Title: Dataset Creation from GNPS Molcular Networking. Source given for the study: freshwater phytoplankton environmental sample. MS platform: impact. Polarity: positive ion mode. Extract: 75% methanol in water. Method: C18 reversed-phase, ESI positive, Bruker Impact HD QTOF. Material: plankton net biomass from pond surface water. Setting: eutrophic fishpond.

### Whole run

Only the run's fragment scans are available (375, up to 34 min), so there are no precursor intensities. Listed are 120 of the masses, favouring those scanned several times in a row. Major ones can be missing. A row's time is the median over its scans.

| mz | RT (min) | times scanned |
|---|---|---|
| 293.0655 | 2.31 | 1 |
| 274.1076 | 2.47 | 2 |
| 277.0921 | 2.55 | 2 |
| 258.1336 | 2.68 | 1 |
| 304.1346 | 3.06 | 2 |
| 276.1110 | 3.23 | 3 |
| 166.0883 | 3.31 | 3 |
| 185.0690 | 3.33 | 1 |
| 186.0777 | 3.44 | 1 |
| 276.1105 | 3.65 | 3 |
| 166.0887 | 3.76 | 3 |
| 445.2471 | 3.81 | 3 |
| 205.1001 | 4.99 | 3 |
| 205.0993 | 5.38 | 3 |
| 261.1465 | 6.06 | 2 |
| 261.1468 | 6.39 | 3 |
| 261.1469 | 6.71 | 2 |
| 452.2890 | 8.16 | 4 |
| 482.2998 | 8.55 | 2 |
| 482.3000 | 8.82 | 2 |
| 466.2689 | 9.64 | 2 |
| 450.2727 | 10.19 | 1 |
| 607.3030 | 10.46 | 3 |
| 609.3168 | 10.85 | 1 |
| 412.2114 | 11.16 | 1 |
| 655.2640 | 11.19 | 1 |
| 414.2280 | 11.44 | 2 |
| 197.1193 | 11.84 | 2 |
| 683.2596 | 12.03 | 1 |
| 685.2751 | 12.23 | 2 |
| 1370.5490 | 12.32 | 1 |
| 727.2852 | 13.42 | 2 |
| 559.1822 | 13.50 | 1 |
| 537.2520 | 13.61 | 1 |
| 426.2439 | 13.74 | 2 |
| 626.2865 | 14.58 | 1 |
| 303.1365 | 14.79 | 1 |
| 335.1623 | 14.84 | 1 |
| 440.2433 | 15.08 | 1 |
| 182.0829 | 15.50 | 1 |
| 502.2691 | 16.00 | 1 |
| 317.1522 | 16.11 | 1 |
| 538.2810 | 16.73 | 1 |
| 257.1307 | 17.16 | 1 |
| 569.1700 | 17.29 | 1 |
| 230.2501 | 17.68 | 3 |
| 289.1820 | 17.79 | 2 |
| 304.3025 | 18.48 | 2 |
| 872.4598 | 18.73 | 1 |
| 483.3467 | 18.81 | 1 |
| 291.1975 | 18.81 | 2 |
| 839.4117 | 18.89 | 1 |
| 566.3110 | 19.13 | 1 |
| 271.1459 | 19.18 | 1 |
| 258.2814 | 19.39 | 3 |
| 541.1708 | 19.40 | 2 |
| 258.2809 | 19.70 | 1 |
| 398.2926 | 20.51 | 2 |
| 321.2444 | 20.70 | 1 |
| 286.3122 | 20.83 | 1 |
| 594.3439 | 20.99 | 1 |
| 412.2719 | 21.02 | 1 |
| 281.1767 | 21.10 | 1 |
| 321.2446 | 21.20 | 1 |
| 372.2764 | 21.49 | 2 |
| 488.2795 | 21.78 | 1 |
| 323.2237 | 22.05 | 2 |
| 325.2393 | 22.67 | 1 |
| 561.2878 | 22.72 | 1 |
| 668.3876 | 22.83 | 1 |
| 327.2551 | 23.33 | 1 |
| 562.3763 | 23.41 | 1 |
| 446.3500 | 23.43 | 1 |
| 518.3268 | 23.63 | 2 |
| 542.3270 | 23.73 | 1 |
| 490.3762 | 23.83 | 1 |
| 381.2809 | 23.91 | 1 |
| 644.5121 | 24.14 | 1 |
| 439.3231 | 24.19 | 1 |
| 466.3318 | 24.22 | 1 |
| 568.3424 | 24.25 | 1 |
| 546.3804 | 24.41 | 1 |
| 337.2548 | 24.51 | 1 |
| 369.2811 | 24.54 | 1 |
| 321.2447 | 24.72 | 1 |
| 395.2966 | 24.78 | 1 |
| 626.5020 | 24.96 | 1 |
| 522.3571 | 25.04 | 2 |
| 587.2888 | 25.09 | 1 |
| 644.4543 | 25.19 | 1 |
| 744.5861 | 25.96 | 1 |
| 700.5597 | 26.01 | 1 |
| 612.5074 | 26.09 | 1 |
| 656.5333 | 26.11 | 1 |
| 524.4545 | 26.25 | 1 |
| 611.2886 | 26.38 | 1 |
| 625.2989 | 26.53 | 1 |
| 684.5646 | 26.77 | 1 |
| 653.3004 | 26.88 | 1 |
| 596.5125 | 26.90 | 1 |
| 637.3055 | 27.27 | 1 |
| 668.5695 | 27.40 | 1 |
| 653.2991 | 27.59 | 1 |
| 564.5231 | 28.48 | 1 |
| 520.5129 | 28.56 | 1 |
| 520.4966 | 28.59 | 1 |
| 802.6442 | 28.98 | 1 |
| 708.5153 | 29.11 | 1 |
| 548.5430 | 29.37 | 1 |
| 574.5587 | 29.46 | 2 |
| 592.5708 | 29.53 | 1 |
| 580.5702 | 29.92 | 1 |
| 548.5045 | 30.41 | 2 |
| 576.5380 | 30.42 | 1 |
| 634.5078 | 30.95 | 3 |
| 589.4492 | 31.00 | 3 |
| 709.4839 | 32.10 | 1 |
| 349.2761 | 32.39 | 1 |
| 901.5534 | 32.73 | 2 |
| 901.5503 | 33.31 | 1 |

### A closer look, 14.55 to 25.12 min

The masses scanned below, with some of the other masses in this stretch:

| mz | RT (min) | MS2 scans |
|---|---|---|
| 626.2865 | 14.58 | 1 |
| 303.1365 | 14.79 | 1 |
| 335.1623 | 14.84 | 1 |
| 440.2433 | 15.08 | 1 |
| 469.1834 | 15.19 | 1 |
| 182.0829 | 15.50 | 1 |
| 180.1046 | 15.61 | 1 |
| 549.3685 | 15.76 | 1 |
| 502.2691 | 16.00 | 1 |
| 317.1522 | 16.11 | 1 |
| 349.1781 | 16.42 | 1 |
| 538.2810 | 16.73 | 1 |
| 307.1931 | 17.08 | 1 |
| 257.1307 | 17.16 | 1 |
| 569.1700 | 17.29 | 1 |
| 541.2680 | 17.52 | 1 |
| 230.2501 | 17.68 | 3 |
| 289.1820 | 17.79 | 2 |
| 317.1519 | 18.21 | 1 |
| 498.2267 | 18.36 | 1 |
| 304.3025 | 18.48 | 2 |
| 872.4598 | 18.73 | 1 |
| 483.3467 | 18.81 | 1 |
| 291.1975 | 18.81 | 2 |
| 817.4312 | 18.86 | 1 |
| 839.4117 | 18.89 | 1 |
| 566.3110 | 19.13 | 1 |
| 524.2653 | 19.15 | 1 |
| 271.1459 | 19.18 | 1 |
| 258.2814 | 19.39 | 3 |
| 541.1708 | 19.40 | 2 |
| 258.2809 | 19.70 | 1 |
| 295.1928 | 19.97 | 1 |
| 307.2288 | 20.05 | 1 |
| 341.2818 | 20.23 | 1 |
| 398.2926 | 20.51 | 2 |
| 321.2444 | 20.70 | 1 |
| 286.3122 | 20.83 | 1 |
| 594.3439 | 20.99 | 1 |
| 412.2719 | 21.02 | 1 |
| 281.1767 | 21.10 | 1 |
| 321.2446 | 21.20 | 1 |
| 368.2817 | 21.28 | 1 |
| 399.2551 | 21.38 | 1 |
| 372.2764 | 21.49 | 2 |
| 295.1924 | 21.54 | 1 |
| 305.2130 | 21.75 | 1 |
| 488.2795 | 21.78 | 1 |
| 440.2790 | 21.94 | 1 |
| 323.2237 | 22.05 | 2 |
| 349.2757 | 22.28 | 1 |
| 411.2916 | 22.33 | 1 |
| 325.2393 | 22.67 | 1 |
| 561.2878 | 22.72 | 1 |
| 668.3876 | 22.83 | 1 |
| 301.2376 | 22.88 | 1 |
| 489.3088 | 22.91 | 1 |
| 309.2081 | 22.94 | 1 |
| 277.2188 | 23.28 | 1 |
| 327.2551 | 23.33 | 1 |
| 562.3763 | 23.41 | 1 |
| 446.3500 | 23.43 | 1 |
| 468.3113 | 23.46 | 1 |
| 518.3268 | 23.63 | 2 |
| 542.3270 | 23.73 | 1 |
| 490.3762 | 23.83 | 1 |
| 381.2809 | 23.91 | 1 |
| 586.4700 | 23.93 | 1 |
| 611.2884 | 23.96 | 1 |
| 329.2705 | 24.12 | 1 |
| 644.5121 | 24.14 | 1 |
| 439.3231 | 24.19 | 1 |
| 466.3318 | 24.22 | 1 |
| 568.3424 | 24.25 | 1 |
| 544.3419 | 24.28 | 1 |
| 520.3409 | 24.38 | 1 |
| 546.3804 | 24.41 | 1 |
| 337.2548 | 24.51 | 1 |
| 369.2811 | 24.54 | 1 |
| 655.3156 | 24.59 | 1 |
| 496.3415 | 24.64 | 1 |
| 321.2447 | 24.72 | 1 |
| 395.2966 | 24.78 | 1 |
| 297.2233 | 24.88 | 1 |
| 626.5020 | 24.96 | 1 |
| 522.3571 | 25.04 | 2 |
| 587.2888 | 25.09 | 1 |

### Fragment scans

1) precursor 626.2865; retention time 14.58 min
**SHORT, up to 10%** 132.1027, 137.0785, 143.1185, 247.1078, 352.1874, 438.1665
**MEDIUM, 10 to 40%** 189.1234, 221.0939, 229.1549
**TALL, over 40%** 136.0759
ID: By mass alone: 143.1185 C7H15N2O+, 132.1027 C6H14NO2+.

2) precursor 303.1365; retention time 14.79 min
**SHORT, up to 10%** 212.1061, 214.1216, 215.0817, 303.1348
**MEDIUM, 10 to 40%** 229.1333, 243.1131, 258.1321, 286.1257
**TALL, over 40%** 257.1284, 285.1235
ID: Ion C16H19N2O4+, likely [M+H]+ of C16H18N2O4; structure open. (p = 0.95).
Structure candidates for C16H18N2O4 [M+H]+, most likely first: C=CC1=C(C)C(=CC2=C(C)C(CCC(=O)O)C(=O)N2)NC1=O 0.38; C=CC1=C(C)C(=O)NC1=CC1=C(C)C(CCC(=O)O)C(=O)N1 0.35; none of these 0.27
Peaks: 303.1348: C16H19N2O4+ precursor; 285.1235: C16H17N2O3+ (loss of H2O); 257.1284: C15H17N2O2+ (loss of CH2O2); 243.1131: C14H15N2O2+ (loss of C2H4O2); 229.1333: C14H17N2O+ (loss of C2H2O3)

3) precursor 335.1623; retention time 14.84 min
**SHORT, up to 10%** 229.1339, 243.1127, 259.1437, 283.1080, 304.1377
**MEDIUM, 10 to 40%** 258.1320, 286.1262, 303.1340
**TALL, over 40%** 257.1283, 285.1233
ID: Ion C17H23N2O5+, likely [M+H]+ of C17H22N2O5; structure open. (p = 0.98).
Peaks: 303.1340: C16H19N2O4+ (loss of CH4O); 285.1233: C16H17N2O3+; 257.1283: C15H17N2O2+ (loss of C2H6O3); 243.1127: C14H15N2O2+ (loss of C3H8O3)

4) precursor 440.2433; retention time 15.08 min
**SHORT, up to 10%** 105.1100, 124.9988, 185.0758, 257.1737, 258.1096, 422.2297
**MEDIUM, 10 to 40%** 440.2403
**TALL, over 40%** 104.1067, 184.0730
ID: A weak lead: PC 11:0, C19H38NO8P, [M+H]+. (p = 0.92).
Peaks: 440.2403: C19H39NO8P+ precursor; 422.2297: C19H37NO7P+ (loss of H2O); 184.0730: C5H15NO4P+; 104.1067: C5H14NO+

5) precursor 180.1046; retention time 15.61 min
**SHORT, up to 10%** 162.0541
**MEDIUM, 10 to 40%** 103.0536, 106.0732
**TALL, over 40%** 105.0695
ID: The ion is C10H14NO2+. (p = 1.00).
Peaks: 105.0695: C8H9+ (loss of C2H5NO2); 103.0536: C8H7+ (loss of C2H7NO2)

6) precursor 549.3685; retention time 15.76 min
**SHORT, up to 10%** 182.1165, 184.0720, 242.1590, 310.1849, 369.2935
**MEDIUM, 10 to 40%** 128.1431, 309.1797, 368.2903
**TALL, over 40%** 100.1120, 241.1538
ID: By mass alone: 128.1431 C8H18N+, 100.1120 C6H14N+.

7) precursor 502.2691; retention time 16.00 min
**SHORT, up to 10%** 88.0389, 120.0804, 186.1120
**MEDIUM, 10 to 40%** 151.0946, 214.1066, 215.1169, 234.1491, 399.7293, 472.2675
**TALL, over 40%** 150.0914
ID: By mass alone: 120.0804 C8H10N+, 88.0389 C3H6NO2+.

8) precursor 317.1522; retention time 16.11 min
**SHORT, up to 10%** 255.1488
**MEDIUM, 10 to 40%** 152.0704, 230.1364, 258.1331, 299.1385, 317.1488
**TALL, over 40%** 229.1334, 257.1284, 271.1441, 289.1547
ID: Ion C17H21N2O4+, likely [M+H]+ of C17H20N2O4; structure open. (p = 0.88).
Peaks: 317.1488: C17H21N2O4+ precursor; 299.1385: C17H19N2O3+ (loss of H2O); 289.1547: C16H21N2O3+ (loss of CO); 271.1441: C16H19N2O2+ (loss of CH2O2); 257.1284: C15H17N2O2+ (loss of C2H4O2); 255.1488: C16H19N2O+ (loss of CH2O3); 229.1334: C14H17N2O+ (loss of C3H4O3); 152.0704: C8H10NO2+

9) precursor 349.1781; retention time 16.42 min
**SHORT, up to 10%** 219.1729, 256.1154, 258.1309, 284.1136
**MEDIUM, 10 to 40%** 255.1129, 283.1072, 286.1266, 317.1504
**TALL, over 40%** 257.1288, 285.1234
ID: Ion C18H25N2O5+, likely [M+H]+ of C18H24N2O5; structure open. (p = 0.91).
Peaks: 317.1504: C17H21N2O4+ (loss of CH4O); 285.1234: C16H17N2O3+; 283.1072: C16H15N2O3+; 257.1288: C15H17N2O2+ (loss of C3H8O3); 255.1129: C15H15N2O2+; 219.1729: C15H23O+

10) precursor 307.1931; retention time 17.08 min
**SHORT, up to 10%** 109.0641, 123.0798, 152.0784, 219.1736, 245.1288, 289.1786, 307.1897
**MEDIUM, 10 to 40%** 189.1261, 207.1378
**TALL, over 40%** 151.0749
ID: The ion is C18H27O4+. (p = 0.97).
Peaks: 307.1897: C18H27O4+ precursor; 289.1786: C18H25O3+ (loss of H2O); 219.1736: C15H23O+ (loss of C3H4O3); 207.1378: C13H19O2+; 189.1261: C13H17O+; 151.0749: C9H11O2+; 123.0798: C8H11O+; 109.0641: C7H9O+

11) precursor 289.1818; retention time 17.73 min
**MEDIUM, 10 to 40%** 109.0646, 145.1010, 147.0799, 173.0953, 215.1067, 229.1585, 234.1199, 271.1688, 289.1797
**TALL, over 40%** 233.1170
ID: The ion is C18H25O3+. (p = 1.00).
Peaks: 289.1797: C18H25O3+ precursor; 271.1688: C18H23O2+ (loss of H2O); 233.1170: C14H17O3+ (loss of C4H8); 229.1585: C16H21O+ (loss of C2H4O2); 215.1067: C14H15O2+ (loss of C4H10O); 173.0953: C12H13O+; 147.0799: C10H11O+; 145.1010: C11H13+; 109.0646: C7H9O+

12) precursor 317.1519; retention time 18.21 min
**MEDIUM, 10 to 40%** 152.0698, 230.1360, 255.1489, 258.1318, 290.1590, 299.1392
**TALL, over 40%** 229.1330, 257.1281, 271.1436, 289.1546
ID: Ion C17H21N2O4+, likely [M+H]+ of C17H20N2O4; structure open. (p = 0.88).
Peaks: 299.1392: C17H19N2O3+ (loss of H2O); 289.1546: C16H21N2O3+ (loss of CO); 271.1436: C16H19N2O2+ (loss of CH2O2); 257.1281: C15H17N2O2+ (loss of C2H4O2); 255.1489: C16H19N2O+ (loss of CH2O3); 229.1330: C14H17N2O+ (loss of C3H4O3); 152.0698: C8H10NO2+

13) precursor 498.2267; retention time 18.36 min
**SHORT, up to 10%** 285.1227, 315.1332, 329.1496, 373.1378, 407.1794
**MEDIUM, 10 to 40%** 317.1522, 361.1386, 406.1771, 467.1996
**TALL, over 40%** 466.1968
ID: Ion C26H32N3O7+, likely [M+H]+ of C26H31N3O7; structure open. (p = 0.97).
Peaks: 466.1968: C25H28N3O6+ (loss of CH4O); 406.1771: C23H24N3O4+ (loss of C3H8O3); 373.1378: C19H21N2O6+; 361.1386: C18H21N2O6+; 329.1496: C18H21N2O4+; 317.1522: C22H21O2+; 315.1332: C17H19N2O4+; 285.1227: C16H17N2O3+

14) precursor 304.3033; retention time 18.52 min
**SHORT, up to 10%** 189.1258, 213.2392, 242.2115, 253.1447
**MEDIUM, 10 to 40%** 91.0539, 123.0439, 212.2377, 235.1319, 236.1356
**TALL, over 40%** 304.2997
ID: The ion is C21H38N+. (p = 0.99). Likely class: Benzene and substituted derivatives.
Peaks: 304.2997: C21H38N+ precursor; 212.2377: C14H30N+ (loss of C7H8); 91.0539: C7H7+

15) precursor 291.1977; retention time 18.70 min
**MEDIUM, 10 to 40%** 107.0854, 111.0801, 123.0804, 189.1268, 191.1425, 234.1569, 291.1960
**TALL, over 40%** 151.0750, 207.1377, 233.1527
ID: The ion is C18H27O3+. (p = 0.99).
Peaks: 291.1960: C18H27O3+ precursor; 233.1527: C15H21O2+ (loss of C3H6O); 207.1377: C13H19O2+ (loss of C5H8O); 191.1425: C13H19O+; 189.1268: C13H17O+; 151.0750: C9H11O2+; 123.0804: C8H11O+; 111.0801: C7H11O+; 107.0854: C8H11+

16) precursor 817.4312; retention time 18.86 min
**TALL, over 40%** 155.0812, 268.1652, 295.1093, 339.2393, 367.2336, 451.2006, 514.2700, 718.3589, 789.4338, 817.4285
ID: Ion C39H61N8O9S+, likely [M+H]+ of C39H60N8O9S; structure open. (p = 0.96). Likely class: Carboxylic acids and derivatives.
Peaks: 817.4285: C39H61N8O9S+ precursor; 789.4338: C38H61N8O8S+ (loss of CO); 718.3589: C34H52N7O8S+ (loss of C5H9NO); 268.1652: C13H22N3O3+; 155.0812: C7H11N2O2+

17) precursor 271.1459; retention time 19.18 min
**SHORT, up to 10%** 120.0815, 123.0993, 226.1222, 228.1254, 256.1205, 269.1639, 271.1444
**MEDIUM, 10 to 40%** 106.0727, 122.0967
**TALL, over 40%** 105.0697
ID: Tentative composition C16H19N2O2+. (p = 0.63).
Peaks: 271.1444: C16H19N2O2+ precursor; 226.1222: C15H16NO+ (loss of CH3NO); 122.0967: C8H12N+; 105.0697: C8H9+

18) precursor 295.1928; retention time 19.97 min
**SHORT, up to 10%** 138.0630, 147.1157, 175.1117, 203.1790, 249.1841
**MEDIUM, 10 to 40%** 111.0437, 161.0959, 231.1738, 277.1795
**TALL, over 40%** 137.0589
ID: Ion C17H27O4+, likely [M+H]+ of C17H26O4; structure open. (p = 0.83).
Peaks: 277.1795: C17H25O3+ (loss of H2O); 249.1841: C16H25O2+ (loss of CH2O2); 231.1738: C16H23O+ (loss of CH2O2 + H2O); 203.1790: C15H23+ (loss of C2H4O4); 175.1117: C12H15O+; 161.0959: C11H13O+; 147.1157: C11H15+; 137.0589: C8H9O2+; 111.0437: C6H7O2+

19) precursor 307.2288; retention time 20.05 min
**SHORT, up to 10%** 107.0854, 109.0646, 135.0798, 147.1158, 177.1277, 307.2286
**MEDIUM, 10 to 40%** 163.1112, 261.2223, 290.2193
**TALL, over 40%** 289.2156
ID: The ion is C19H31O3+. (p = 1.00).
Peaks: 307.2286: C19H31O3+ precursor; 289.2156: C19H29O2+ (loss of H2O); 261.2223: C18H29O+ (loss of CH2O2); 177.1277: C12H17O+; 163.1112: C11H15O+; 147.1158: C11H15+; 135.0798: C9H11O+; 109.0646: C7H9O+; 107.0854: C8H11+

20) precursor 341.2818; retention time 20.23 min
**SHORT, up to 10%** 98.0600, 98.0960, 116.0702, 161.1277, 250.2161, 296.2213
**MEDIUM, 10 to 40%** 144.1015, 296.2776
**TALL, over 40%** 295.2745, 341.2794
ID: Ion C19H37N2O3+, likely [M+H]+ of C19H36N2O3; structure open. (p = 0.95).
Peaks: 341.2794: C19H37N2O3+ precursor; 296.2213: C17H30NO3+ (loss of C2H7N); 295.2745: C18H35N2O+ (loss of CH2O2); 250.2161: C16H28NO+ (loss of C3H9NO2); 161.1277: C7H17N2O2+; 144.1015: C7H14NO2+; 116.0702: C5H10NO2+; 98.0600: C5H8NO+

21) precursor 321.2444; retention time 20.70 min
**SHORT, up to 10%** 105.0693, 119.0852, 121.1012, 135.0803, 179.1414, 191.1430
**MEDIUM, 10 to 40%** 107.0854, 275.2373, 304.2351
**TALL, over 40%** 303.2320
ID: Ion C20H33O3+, likely [M+H]+ of C20H32O3; structure open. (p = 0.97).
Peaks: 303.2320: C20H31O2+ (loss of H2O); 275.2373: C19H31O+ (loss of CH2O2); 191.1430: C13H19O+; 179.1414: C12H19O+; 135.0803: C9H11O+; 121.1012: C9H13+; 119.0852: C9H11+; 107.0854: C8H11+; 105.0693: C8H9+

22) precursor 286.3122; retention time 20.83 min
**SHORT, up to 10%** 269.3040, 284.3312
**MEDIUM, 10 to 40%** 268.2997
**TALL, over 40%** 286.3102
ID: Ion C18H40NO+, likely [M+H]+ of C18H39NO; structure open. (p = 0.99).
Structure candidates for C18H39NO [M+H]+, most likely first: 1-(pentadecylamino)propan-2-ol, CCCCCCCCCCCCCCCNCC(C)O 0.26; none of these 0.74
Peaks: 286.3102: C18H40NO+ precursor; 268.2997: C18H38N+ (loss of H2O)

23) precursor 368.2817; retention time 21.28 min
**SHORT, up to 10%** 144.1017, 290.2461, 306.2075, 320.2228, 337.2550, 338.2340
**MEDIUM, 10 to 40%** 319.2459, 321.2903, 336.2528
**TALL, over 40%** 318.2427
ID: Tentative composition C21H38NO4+. (p = 0.83).
Peaks: 336.2528: C20H34NO3+ (loss of CH4O); 320.2228: C19H30NO3+; 318.2427: C20H32NO2+; 306.2075: C18H28NO3+; 144.1017: C7H14NO2+

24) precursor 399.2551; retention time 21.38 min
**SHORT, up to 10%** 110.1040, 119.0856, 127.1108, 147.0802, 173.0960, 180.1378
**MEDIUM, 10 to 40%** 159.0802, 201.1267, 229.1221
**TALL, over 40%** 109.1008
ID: Ion C25H35O4+, likely [M+H]+ of C25H34O4; structure open. (p = 0.94). Likely class: Prenol lipids.
Peaks: 229.1221: C15H17O2+; 201.1267: C14H17O+; 173.0960: C12H13O+; 159.0802: C11H11O+; 147.0802: C10H11O+; 127.1108: C8H15O+; 119.0856: C9H11+; 109.1008: C8H13+

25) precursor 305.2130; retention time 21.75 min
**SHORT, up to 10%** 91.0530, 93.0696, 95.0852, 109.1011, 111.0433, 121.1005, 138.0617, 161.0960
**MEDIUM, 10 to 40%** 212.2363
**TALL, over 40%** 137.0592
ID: Ion C19H29O3+, likely [M+H]+ of C19H28O3; structure open. (p = 0.89).
Structure candidates for C19H28O3 [M+H]+, most likely first: [8]-Shogaol, CCCCCCCC=CC(=O)CCc1ccc(O)c(OC)c1 0.13; none of these 0.87
Peaks: 161.0960: C11H13O+; 137.0592: C8H9O2+; 121.1005: C9H13+; 111.0433: C6H7O2+; 109.1011: C8H13+; 95.0852: C7H11+; 93.0696: C7H9+; 91.0530: C7H7+

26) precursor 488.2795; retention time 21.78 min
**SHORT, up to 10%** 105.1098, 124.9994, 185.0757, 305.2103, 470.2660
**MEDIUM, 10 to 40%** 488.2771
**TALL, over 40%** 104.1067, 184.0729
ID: [M+H]+ of LPC 16:4, C24H42NO7P (rule-based lipid annotation). The chain is known only by its carbons and double bonds.
Peaks: 488.2771: C24H43NO7P+ precursor; 184.0729: C5H15NO4P+; 104.1067: C5H14NO+

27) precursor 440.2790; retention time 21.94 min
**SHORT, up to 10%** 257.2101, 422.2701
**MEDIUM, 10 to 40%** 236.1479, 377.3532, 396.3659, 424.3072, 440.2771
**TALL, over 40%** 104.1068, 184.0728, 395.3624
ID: lysophosphatidylcholine; LPC 12:0; C20H42NO7P; [M+H]+.
Peaks: 440.2771: C20H43NO7P+ precursor; 257.2101: C15H29O3+; 184.0728: C5H15NO4P+; 104.1068: C5H14NO+

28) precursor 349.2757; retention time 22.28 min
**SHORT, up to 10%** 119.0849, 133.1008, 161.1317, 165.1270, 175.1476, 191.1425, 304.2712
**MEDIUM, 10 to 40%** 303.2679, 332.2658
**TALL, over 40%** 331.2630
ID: The ion is C22H37O3+. (p = 1.00).
Peaks: 331.2630: C22H35O2+ (loss of H2O); 303.2679: C21H35O+ (loss of CH2O2); 191.1425: C13H19O+; 165.1270: C11H17O+

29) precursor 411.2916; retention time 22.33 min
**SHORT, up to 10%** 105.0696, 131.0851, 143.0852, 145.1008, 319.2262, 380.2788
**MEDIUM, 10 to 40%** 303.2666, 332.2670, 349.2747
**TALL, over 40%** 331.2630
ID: Tentative formulas, best first: C27H39O3+, score 0.78. Under C27H39O3+: peaks explained: 331.2630 C22H35O2+, 303.2666 C21H35O+, 143.0852 C11H11+, 131.0851 C10H11+, 105.0696 C8H9+.

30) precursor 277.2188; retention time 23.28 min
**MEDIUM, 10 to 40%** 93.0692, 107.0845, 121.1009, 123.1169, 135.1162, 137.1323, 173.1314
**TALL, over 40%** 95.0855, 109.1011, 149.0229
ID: By mass alone: 123.1169 C9H15+, 95.0855 C7H11+.

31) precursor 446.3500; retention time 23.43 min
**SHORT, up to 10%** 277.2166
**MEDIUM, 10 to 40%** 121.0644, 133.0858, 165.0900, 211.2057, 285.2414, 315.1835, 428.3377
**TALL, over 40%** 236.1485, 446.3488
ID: Tentative composition C24H48NO6+. (p = 0.74).
Peaks: 446.3488: C24H48NO6+ precursor; 428.3377: C24H46NO5+ (loss of H2O); 285.2414: C17H33O3+; 236.1485: C10H22NO5+; 211.2057: C14H27O+; 165.0900: C10H13O2+; 121.0644: C8H9O+

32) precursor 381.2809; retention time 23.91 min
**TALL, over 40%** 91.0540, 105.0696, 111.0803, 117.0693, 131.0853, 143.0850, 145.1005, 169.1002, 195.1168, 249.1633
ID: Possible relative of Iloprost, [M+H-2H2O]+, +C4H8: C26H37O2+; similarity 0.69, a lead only. Tentative formulas, best first: C26H37O2+, score 0.68. Under C26H37O2+: peaks explained: 249.1633 C19H21+, 195.1168 C15H15+, 169.1002 C13H13+, 145.1005 C11H13+, 143.0850 C11H11+, 131.0853 C10H11+, 117.0693 C9H9+, 111.0803 C7H11O+, 105.0696 C8H9+, 91.0540 C7H7+.

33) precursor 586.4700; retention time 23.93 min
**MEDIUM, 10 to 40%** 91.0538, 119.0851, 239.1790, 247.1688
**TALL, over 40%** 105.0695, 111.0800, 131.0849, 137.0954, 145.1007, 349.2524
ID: By mass alone: 145.1007 C11H13+, 119.0851 C9H11+, 105.0695 C8H9+.

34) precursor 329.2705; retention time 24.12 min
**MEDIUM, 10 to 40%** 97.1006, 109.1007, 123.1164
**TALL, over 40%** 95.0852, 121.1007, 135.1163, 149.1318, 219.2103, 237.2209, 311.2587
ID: Ion C19H37O4+, likely [M+H]+ of C19H36O4; structure open. (p = 0.97). Likely class: Glycerolipids.
Peaks: 311.2587: C19H35O3+ (loss of H2O); 237.2209: C16H29O+ (loss of C3H8O3); 219.2103: C16H27+; 149.1318: C11H17+; 135.1163: C10H15+; 123.1164: C9H15+; 121.1007: C9H13+; 109.1007: C8H13+; 97.1006: C7H13+; 95.0852: C7H11+

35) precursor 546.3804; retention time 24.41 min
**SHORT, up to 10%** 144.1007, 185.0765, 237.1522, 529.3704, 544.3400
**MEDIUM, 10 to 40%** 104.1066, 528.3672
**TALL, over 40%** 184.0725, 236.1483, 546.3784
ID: LDGTS 22:6, C32H51NO6, [M+H]+; lyso-DGTS or lyso-DGTA betaine lipid by its class-specific fragments.
Peaks: 546.3784: C32H52NO6+ precursor; 528.3672: C32H50NO5+ (loss of H2O); 236.1483: C10H22NO5+; 144.1007: C7H14NO2+

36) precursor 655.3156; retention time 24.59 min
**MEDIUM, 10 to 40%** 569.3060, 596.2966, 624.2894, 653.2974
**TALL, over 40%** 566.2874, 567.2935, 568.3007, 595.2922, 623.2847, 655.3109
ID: Ion C37H43N4O7+, likely [M+H]+ of C37H42N4O7; structure open. (p = 0.90). Likely class: Tetrapyrroles and derivatives.
Structure candidates for C37H42N4O7 [M+H]+, most likely first: C=Cc1c2[nH]c(c1C)C=C1NC(=C(C(=O)C(=O)OC)c3[nH]c(c(C)c3C(=O)OC)C=c3[nH]c(c(C)c3CC)=C2)C(CCC(=O)OC)C1C 0.19; C=Cc1c(C)c2cc3[nH]c(cc4nc(c(CC(=O)OC)c5nc(cc1[nH]2)C(C)=C5C(=O)OC)C(CCC(=O)OC)C4C)c(C)c3CCO 0.14; CCC1c2cc3[nH]c4c(c3C)C(=O)C(C(=O)OC)c4c3nc(cc4[nH]c(cc(n2)C1C)c(C(C)=O)c4C)C(C)C3CCC(=O)OCCO 0.03; none of these 0.64
Peaks: 655.3109: C37H43N4O7+ precursor; 623.2847: C36H39N4O6+ (loss of CH4O); 595.2922: C35H39N4O5+ (loss of C2H4O2); 567.2935: C34H39N4O4+ (loss of C3H4O3)

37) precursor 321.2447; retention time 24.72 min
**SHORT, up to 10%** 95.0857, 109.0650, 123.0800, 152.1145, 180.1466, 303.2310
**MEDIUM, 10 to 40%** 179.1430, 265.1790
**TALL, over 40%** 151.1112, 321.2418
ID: The ion is C20H33O3+. (p = 0.99).
Peaks: 321.2418: C20H33O3+ precursor; 303.2310: C20H31O2+ (loss of H2O); 265.1790: C16H25O3+ (loss of C4H8); 179.1430: C12H19O+; 151.1112: C10H15O+; 123.0800: C8H11O+

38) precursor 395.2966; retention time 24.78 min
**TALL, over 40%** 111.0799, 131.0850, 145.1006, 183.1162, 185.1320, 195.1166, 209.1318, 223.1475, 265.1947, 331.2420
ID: Tentative composition C27H39O2+. (p = 0.69).
Peaks: 331.2420: C25H31+; 265.1947: C20H25+; 223.1475: C17H19+; 209.1318: C16H17+; 195.1166: C15H15+; 185.1320: C14H17+; 183.1162: C14H15+; 145.1006: C11H13+; 131.0850: C10H11+; 111.0799: C7H11O+

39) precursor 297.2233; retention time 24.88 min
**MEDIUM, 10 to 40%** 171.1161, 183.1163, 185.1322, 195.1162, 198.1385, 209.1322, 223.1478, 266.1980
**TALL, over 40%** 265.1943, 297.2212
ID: The ion is C21H29O+. (p = 1.00).
Peaks: 297.2212: C21H29O+ precursor; 265.1943: C20H25+ (loss of CH4O); 223.1478: C17H19+ (loss of C4H10O); 209.1322: C16H17+ (loss of C5H12O); 195.1162: C15H15+; 185.1322: C14H17+; 183.1163: C14H15+; 171.1161: C13H15+

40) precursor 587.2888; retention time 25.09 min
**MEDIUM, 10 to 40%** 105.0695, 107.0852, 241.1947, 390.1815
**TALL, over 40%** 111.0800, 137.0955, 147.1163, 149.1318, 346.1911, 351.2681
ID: Tentative formulas, best first: C32H43O10+, score 0.74. Top candidate: [M+H]+ of C32H42O10. Under C32H43O10+: assigned ions: 351.2681 C25H35O+, 241.1947 C18H25+, 149.1318 C11H17+, 147.1163 C11H15+, 137.0955 C9H13O+, 111.0800 C7H11O+, 107.0852 C8H11+, 105.0695 C8H9+.

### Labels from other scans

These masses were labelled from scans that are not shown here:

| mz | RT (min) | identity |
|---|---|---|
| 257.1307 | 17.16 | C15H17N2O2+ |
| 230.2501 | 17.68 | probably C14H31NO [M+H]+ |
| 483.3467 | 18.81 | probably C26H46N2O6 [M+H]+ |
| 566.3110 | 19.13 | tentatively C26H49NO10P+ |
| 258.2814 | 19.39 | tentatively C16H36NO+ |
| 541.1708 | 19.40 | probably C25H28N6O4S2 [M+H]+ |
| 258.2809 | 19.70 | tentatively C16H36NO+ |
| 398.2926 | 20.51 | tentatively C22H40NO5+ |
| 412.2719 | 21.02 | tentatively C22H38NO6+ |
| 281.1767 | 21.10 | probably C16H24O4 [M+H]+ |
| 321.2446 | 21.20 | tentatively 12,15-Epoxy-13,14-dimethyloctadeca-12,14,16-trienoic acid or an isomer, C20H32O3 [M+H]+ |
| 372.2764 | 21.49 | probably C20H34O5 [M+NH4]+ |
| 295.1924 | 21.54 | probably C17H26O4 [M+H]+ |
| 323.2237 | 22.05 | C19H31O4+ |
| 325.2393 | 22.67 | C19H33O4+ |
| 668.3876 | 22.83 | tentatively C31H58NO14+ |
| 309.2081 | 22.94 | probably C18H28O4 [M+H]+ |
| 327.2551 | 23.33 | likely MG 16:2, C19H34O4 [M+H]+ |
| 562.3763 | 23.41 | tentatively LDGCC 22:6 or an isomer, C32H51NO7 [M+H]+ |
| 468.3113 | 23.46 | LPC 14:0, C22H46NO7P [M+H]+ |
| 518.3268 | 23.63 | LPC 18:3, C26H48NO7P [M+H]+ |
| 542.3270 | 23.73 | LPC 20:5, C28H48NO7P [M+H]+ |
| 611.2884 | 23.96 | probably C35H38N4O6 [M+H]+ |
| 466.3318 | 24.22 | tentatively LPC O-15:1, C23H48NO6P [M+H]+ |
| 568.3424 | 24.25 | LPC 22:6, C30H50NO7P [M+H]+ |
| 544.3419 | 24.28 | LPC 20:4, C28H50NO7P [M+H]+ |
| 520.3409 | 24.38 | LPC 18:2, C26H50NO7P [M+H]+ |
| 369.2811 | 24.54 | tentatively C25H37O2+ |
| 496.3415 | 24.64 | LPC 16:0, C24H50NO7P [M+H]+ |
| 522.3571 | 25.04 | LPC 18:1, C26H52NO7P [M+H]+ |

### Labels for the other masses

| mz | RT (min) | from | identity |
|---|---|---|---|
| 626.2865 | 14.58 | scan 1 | not assigned |
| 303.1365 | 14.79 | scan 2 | probably C16H18N2O4 [M+H]+ |
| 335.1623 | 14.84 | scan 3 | probably C17H22N2O5 [M+H]+ |
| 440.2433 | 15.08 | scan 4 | tentatively PC 11:0, C19H38NO8P [M+H]+ |
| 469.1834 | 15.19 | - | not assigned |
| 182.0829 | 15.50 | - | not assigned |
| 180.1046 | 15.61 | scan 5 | C10H14NO2+ |
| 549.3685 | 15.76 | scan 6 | not assigned |
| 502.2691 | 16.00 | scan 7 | not assigned |
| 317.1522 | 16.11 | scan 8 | probably C17H20N2O4 [M+H]+ |
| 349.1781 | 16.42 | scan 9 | probably C18H24N2O5 [M+H]+ |
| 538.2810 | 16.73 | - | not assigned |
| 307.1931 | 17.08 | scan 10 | C18H27O4+ |
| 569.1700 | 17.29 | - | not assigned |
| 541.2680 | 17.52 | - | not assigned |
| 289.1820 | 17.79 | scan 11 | C18H25O3+ |
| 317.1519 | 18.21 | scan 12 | probably C17H20N2O4 [M+H]+ |
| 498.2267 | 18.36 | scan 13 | probably C26H31N3O7 [M+H]+ |
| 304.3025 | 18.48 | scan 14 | C21H38N+ |
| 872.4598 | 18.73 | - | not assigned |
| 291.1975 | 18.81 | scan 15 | C18H27O3+ |
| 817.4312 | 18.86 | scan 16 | probably C39H60N8O9S [M+H]+ |
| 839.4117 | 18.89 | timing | probably [M+Na]+ of the molecule that gives 817.4312 (C39H60N8O9S) |
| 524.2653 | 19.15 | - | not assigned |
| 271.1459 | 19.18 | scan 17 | tentatively C16H19N2O2+ |
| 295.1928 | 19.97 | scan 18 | probably C17H26O4 [M+H]+ |
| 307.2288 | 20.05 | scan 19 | C19H31O3+ |
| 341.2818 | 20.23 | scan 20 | probably C19H36N2O3 [M+H]+ |
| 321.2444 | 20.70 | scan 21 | probably C20H32O3 [M+H]+ |
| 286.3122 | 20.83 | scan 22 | probably C18H39NO [M+H]+ |
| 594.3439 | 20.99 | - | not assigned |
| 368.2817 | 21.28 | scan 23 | tentatively C21H38NO4+ |
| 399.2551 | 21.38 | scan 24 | probably C25H34O4 [M+H]+ |
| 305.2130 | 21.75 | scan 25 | probably C19H28O3 [M+H]+ |
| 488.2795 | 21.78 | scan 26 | LPC 16:4, C24H42NO7P [M+H]+ |
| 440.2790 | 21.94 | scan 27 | LPC 12:0, C20H42NO7P [M+H]+ |
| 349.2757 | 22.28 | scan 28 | C22H37O3+ |
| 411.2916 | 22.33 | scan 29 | not assigned |
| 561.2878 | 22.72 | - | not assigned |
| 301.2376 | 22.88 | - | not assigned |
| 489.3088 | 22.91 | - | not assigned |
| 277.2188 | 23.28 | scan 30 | not assigned |
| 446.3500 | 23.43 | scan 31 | tentatively C24H48NO6+ |
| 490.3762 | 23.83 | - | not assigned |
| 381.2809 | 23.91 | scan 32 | not assigned |
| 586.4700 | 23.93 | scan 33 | not assigned |
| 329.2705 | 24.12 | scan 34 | probably C19H36O4 [M+H]+ |
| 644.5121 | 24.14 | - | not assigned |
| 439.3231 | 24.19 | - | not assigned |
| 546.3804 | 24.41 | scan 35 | LDGTS 22:6, C32H51NO6 [M+H]+ |
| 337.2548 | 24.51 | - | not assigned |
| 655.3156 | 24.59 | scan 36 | probably C37H42N4O7 [M+H]+ |
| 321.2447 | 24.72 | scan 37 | C20H33O3+ |
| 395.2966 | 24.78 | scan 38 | tentatively C27H39O2+ |
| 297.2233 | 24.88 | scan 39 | C21H29O+ |
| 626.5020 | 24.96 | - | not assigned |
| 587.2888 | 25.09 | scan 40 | not assigned |

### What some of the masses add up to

- At 18.86 min, 2 masses probably come from one molecule, C39H60N8O9S: 817.4312 [M+H]+ and 839.4117 [M+Na]+.